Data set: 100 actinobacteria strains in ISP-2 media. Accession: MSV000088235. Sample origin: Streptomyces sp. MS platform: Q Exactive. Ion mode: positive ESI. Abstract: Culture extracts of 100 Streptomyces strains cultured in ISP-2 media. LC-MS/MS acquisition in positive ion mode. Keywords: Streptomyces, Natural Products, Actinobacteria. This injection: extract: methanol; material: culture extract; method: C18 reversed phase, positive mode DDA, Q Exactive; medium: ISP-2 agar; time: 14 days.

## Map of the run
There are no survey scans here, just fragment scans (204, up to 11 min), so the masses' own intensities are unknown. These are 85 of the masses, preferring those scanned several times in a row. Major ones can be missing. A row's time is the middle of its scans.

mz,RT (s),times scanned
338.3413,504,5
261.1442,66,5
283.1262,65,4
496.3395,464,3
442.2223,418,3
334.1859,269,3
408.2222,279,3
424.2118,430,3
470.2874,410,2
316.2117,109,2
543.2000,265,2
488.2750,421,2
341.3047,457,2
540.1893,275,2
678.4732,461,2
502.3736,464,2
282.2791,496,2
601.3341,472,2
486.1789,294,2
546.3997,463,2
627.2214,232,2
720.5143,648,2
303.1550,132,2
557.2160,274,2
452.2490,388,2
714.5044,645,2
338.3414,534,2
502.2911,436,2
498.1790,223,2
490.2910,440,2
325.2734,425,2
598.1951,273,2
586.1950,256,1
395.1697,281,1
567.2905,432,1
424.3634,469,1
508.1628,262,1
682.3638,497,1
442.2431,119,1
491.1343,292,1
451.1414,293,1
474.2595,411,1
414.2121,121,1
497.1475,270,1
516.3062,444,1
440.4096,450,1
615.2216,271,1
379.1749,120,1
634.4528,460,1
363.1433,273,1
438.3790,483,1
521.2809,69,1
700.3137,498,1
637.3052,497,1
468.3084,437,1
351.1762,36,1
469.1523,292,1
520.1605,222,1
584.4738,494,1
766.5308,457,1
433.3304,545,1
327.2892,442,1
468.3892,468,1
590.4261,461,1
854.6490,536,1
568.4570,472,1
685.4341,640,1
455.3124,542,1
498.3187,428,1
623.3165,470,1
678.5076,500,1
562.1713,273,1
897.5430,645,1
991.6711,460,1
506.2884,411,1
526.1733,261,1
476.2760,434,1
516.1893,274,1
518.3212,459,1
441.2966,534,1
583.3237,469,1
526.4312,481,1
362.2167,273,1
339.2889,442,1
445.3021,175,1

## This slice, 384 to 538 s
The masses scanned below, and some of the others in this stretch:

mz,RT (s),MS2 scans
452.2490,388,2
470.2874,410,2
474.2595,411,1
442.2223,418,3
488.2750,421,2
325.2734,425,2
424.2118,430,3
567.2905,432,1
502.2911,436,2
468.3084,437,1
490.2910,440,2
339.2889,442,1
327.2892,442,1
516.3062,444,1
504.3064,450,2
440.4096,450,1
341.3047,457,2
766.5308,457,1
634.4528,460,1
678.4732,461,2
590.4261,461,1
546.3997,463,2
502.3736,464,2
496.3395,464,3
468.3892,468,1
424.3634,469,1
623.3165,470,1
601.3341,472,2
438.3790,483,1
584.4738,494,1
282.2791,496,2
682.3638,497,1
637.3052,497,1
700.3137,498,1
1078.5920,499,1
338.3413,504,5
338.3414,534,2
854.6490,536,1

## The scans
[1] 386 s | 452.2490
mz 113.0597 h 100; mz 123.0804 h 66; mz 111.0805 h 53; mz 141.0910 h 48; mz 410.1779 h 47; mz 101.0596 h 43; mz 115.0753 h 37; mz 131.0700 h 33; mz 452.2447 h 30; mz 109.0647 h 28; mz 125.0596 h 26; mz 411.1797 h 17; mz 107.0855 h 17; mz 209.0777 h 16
Ion formula probably C20H38NO10+.
Peak formulas, by exact mass: 101.0596 = C5H9O2+ | 107.0855 = C8H11+ | 109.0647 = C7H9O+ | 111.0805 = C7H11O+ | 113.0597 = C6H9O2+ | 115.0753 = C6H11O2+ | 125.0596 = C7H9O2+ | 131.0700 = C6H11O3+ | 141.0910 = C8H13O2+ | 452.2447 = precursor

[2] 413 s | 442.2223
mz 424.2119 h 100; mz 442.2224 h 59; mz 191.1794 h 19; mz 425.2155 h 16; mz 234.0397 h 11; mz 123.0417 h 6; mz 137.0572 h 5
Ion C25H32NO6+, likely [M+H]+ of C25H31NO6; structure open.
Peak formulas, by exact mass: 191.1794 = C14H23+ | 234.0397 = C11H8NO5+ | 424.2119 = C25H30NO5+ (H2O lost) | 442.2224 = precursor

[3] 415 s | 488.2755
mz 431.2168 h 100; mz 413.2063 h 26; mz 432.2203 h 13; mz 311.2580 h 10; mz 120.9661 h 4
Ion C22H44NNaO7P+, likely [M+Na]+ of C22H44NO7P; structure open. A better scan would help confirm this.
Peak formulas, by exact mass: 311.2580 = C19H35O3+ | 413.2063 = C19H35NaO6P+ (C3H9NO lost) | 431.2168 = C19H37NaO7P+ (C3H7N lost)

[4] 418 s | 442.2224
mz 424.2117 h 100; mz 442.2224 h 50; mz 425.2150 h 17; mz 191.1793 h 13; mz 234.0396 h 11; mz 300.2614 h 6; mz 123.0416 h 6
Ion C25H32NO6+, likely [M+H]+ of C25H31NO6; structure open.
Peak formulas, by exact mass: 191.1793 = C14H23+ | 234.0396 = C11H8NO5+ | 424.2117 = C25H30NO5+ (H2O lost) | 442.2224 = precursor

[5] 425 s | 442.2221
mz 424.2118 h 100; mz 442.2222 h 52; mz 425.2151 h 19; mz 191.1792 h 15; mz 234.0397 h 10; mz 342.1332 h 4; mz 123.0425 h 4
Ion C25H32NO6+, likely [M+H]+ of C25H31NO6; structure open.
Peak formulas, by exact mass: 191.1792 = C14H23+ | 234.0397 = C11H8NO5+ | 342.1332 = C19H20NO5+ | 424.2118 = C25H30NO5+ (H2O lost) | 442.2222 = precursor

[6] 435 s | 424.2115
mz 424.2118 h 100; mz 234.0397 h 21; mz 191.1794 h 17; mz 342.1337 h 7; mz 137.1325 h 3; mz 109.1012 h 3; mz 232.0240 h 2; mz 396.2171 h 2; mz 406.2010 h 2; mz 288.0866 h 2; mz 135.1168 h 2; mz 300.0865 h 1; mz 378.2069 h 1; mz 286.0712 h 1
Composition C25H30NO5+; not identified further.
Peak formulas, by exact mass: 109.1012 = C8H13+ | 135.1168 = C10H15+ | 137.1325 = C10H17+ | 191.1794 = C14H23+ | 232.0240 = C11H6NO5+ | 234.0397 = C11H8NO5+ | 286.0712 = C15H12NO5+ | 288.0866 = C15H14NO5+ | 300.0865 = C16H14NO5+ | 342.1337 = C19H20NO5+ (C6H10 lost) | 378.2069 = C24H28NO3+ (CH2O2 lost) | 396.2171 = C24H30NO4+ (CO lost) | 406.2010 = C25H28NO4+ (H2O lost) | 424.2118 = precursor

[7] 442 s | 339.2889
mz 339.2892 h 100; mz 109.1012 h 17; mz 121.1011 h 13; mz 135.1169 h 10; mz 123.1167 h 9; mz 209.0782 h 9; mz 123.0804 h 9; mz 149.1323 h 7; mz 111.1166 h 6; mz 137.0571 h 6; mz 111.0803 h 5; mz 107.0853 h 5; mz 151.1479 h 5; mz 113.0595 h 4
Composition C21H39O3+; not identified further.
Peak formulas, by exact mass: 107.0853 = C8H11+ | 109.1012 = C8H13+ | 111.0803 = C7H11O+ | 111.1166 = C8H15+ | 113.0595 = C6H9O2+ | 121.1011 = C9H13+ | 123.1167 = C9H15+ | 135.1169 = C10H15+ | 149.1323 = C11H17+ | 151.1479 = C11H19+ | 339.2892 = precursor

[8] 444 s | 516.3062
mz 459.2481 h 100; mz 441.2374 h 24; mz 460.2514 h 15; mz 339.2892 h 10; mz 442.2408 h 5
[M+Na]+ of LPE 19:1, C24H48NO7P.
Peak formulas, by exact mass: 339.2892 = C21H39O3+ | 441.2374 = C21H39NaO6P+ (C3H9NO lost) | 459.2481 = C21H41NaO7P+ (C3H7N lost)

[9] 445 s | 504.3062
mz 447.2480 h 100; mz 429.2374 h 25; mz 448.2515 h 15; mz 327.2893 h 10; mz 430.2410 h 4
Ion C23H48NNaO7P+, likely [M+Na]+ of C23H48NO7P; structure open. Likely class: Glycerophospholipids.
Candidates for C23H48NO7P [M+Na]+, with the chance of each: CCCCCCCCCCCCCCCCC(=O)OCC(O)COP(=O)(O)OCCNC (in silico): 0.21 | not listed: 0.79
Peak formulas, by exact mass: 327.2893 = C20H39O3+ | 429.2374 = C20H39NaO6P+ (C3H9NO lost) | 447.2480 = C20H41NaO7P+ (C3H7N lost)

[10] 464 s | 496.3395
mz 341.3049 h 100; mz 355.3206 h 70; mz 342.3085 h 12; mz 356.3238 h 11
Lipid: LPE 19:0 (C24H50NO7P, [M+H]+). The spectrum gives chain length, not branching or attachment site.
Peak formulas, by exact mass: 341.3049 = C21H41O3+ | 355.3206 = C22H43O3+

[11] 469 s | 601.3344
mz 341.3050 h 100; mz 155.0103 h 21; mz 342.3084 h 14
Likely the lipid LPI 18:0 (C27H53O12P, [M+H]+).
Peak formulas, by exact mass: 155.0103 = C3H8O5P+ | 341.3050 = C21H41O3+

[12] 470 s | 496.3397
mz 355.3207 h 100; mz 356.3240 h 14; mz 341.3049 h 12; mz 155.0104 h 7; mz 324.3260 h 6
LPE 19:0, C24H50NO7P, [M+H]+; lysophosphatidylethanolamine by its class-specific fragments. The spectrum gives chain length, not branching or attachment site.
Peak formulas, by exact mass: 155.0104 = C3H8O5P+ | 324.3260 = C21H42NO+ | 341.3049 = C21H41O3+ | 355.3207 = C22H43O3+

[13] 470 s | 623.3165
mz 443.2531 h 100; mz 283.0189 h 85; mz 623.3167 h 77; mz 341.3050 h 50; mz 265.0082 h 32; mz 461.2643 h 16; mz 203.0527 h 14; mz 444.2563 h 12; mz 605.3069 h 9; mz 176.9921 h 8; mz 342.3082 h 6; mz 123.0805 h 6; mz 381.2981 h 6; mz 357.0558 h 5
Elutes with scan 11, and the two masses fit one molecule, C27H53O12P, as [M+H]+ there and [M+Na]+ here. Likely the lipid LPI 18:0 (C27H53O12P, [M+Na]+).
Peak formulas, by exact mass: 176.9921 = C3H7NaO5P+ | 203.0527 = C6H12NaO6+ | 265.0082 = C6H11NaO8P+ | 283.0189 = C6H13NaO9P+ | 341.3050 = C21H41O3+ | 357.0558 = C9H19NaO11P+ | 443.2531 = C21H41NaO6P+ | 461.2643 = C21H43NaO7P+ | 605.3069 = C27H51NaO11P+ (H2O lost) | 623.3167 = precursor

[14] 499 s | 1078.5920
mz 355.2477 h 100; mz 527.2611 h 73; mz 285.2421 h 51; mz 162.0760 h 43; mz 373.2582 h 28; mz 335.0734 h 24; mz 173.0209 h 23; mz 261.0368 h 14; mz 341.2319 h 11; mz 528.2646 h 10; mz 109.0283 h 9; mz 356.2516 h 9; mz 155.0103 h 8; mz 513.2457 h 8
Ion formula probably C49H93NO22P+.
Candidates for C49H92NO22P [M+H]+, with the chance of each: CCCCCCCCCCCCC=COC(COC(=O)CCCCCCCCCCCCC)COP(=O)(O)OC1(OC2OC(CO)C(O)C(O)C2N)C(O)C(O)C(O)C(O)C1OC1OC(CO)C(O)C(O)C1O: 0.38 | not listed: 0.62
Peak formulas, by exact mass: 109.0283 = C6H5O2+ | 155.0103 = C3H8O5P+ | 162.0760 = C6H12NO4+ | 173.0209 = C3H10O6P+ | 261.0368 = C6H14O9P+ | 285.2421 = C17H33O3+ | 335.0734 = C9H20O11P+ | 341.2319 = C19H33O5+ | 355.2477 = C20H35O5+ | 373.2582 = C20H37O6+

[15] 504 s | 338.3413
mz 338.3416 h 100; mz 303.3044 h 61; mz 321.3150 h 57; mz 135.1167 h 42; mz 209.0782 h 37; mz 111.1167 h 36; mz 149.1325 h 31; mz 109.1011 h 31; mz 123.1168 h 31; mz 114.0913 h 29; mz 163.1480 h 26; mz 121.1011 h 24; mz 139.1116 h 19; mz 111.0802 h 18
Level 3: C22H43NO | [M+H]+ | FA 22:1 amide or isomer. Compound class: fatty acid amide.
Peak formulas, by exact mass: 109.1011 = C8H13+ | 111.1167 = C8H15+ | 114.0913 = C6H12NO+ | 121.1011 = C9H13+ | 123.1168 = C9H15+ | 135.1167 = C10H15+ | 139.1116 = C9H15O+ | 149.1325 = C11H17+ | 163.1480 = C12H19+ | 303.3044 = C22H39+ (H2O + NH3 lost) | 321.3150 = C22H41O+ (NH3 lost) | 338.3416 = precursor

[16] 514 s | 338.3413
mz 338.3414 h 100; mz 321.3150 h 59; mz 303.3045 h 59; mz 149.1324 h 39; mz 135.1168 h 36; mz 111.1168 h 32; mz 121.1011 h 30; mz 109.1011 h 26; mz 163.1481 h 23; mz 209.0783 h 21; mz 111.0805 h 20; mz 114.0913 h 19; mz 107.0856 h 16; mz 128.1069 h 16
Level 3: C22H43NO | [M+H]+ | FA 22:1 amide or isomer. Double-bond position and branching are not determined.
Peak formulas, by exact mass: 109.1011 = C8H13+ | 111.1168 = C8H15+ | 114.0913 = C6H12NO+ | 121.1011 = C9H13+ | 128.1069 = C7H14NO+ | 135.1168 = C10H15+ | 149.1324 = C11H17+ | 163.1481 = C12H19+ | 303.3045 = C22H39+ (H2O + NH3 lost) | 321.3150 = C22H41O+ (NH3 lost) | 338.3414 = precursor

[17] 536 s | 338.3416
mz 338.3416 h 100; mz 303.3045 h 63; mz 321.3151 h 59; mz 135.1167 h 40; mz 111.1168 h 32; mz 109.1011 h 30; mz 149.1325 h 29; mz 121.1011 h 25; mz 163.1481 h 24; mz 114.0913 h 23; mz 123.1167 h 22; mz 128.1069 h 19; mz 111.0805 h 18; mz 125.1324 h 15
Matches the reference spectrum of FA 22:1 amide: C22H43NO, ion [M+H]+.
Peak formulas, by exact mass: 109.1011 = C8H13+ | 111.1168 = C8H15+ | 114.0913 = C6H12NO+ | 121.1011 = C9H13+ | 123.1167 = C9H15+ | 125.1324 = C9H17+ | 128.1069 = C7H14NO+ | 135.1167 = C10H15+ | 149.1325 = C11H17+ | 163.1481 = C12H19+ | 303.3045 = C22H39+ (H2O + NH3 lost) | 321.3151 = C22H41O+ (NH3 lost) | 338.3416 = precursor

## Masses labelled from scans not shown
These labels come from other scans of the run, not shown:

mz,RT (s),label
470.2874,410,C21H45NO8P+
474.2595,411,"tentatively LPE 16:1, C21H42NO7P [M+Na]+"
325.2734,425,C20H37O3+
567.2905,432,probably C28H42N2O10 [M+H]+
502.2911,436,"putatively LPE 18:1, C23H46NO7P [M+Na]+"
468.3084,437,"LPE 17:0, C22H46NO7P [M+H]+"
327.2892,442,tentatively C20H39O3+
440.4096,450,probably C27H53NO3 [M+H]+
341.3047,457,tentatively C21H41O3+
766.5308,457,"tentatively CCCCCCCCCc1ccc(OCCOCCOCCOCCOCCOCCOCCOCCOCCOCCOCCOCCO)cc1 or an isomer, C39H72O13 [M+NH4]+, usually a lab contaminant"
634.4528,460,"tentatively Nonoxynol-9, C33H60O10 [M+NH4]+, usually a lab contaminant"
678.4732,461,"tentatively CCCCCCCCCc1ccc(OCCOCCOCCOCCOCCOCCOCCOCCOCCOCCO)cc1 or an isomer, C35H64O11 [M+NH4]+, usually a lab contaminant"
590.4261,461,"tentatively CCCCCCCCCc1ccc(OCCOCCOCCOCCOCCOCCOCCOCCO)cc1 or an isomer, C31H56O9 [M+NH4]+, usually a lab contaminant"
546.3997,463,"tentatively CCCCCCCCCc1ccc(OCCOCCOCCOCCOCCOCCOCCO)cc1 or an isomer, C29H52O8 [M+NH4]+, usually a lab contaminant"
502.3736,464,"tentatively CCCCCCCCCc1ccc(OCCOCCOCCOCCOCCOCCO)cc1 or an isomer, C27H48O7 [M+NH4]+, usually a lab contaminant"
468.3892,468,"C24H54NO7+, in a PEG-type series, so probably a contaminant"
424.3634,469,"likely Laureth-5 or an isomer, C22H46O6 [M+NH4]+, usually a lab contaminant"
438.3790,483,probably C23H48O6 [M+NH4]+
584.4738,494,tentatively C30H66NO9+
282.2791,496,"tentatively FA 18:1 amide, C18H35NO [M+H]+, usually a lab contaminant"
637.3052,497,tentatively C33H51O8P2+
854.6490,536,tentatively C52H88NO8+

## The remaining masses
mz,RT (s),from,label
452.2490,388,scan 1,tentatively C20H38NO10+
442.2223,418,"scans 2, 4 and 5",probably C25H31NO6 [M+H]+
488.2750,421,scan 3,probably C22H44NO7P [M+Na]+
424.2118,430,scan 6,C25H30NO5+
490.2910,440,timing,probably [M+Na]+ of the molecule that gives 468.3084 (LPE 17:0)
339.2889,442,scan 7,C21H39O3+
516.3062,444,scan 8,"LPE 19:1, C24H48NO7P [M+Na]+"
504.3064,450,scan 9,probably C23H48NO7P [M+Na]+
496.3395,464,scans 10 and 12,"LPE 19:0, C24H50NO7P [M+H]+"
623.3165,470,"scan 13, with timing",probably [M+Na]+ of the molecule that gives 601.3341 (likely LPI 18:0)
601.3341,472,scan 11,"likely LPI 18:0, C27H53O12P [M+H]+"
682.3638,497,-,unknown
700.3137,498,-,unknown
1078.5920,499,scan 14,tentatively C49H93NO22P+
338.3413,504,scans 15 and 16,"tentatively FA 22:1 amide or an isomer, C22H43NO [M+H]+, usually a lab contaminant"
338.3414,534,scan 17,"putatively FA 22:1 amide, C22H43NO [M+H]+, usually a lab contaminant"

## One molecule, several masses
- At 437 s, 2 masses probably come from one molecule, LPE 17:0 (C22H46NO7P): 468.3084 [M+H]+ and 490.2910 [M+Na]+.
- At 472 s, 2 masses probably come from one molecule, likely LPI 18:0 (C27H53O12P): 601.3341 [M+H]+ and 623.3165 [M+Na]+.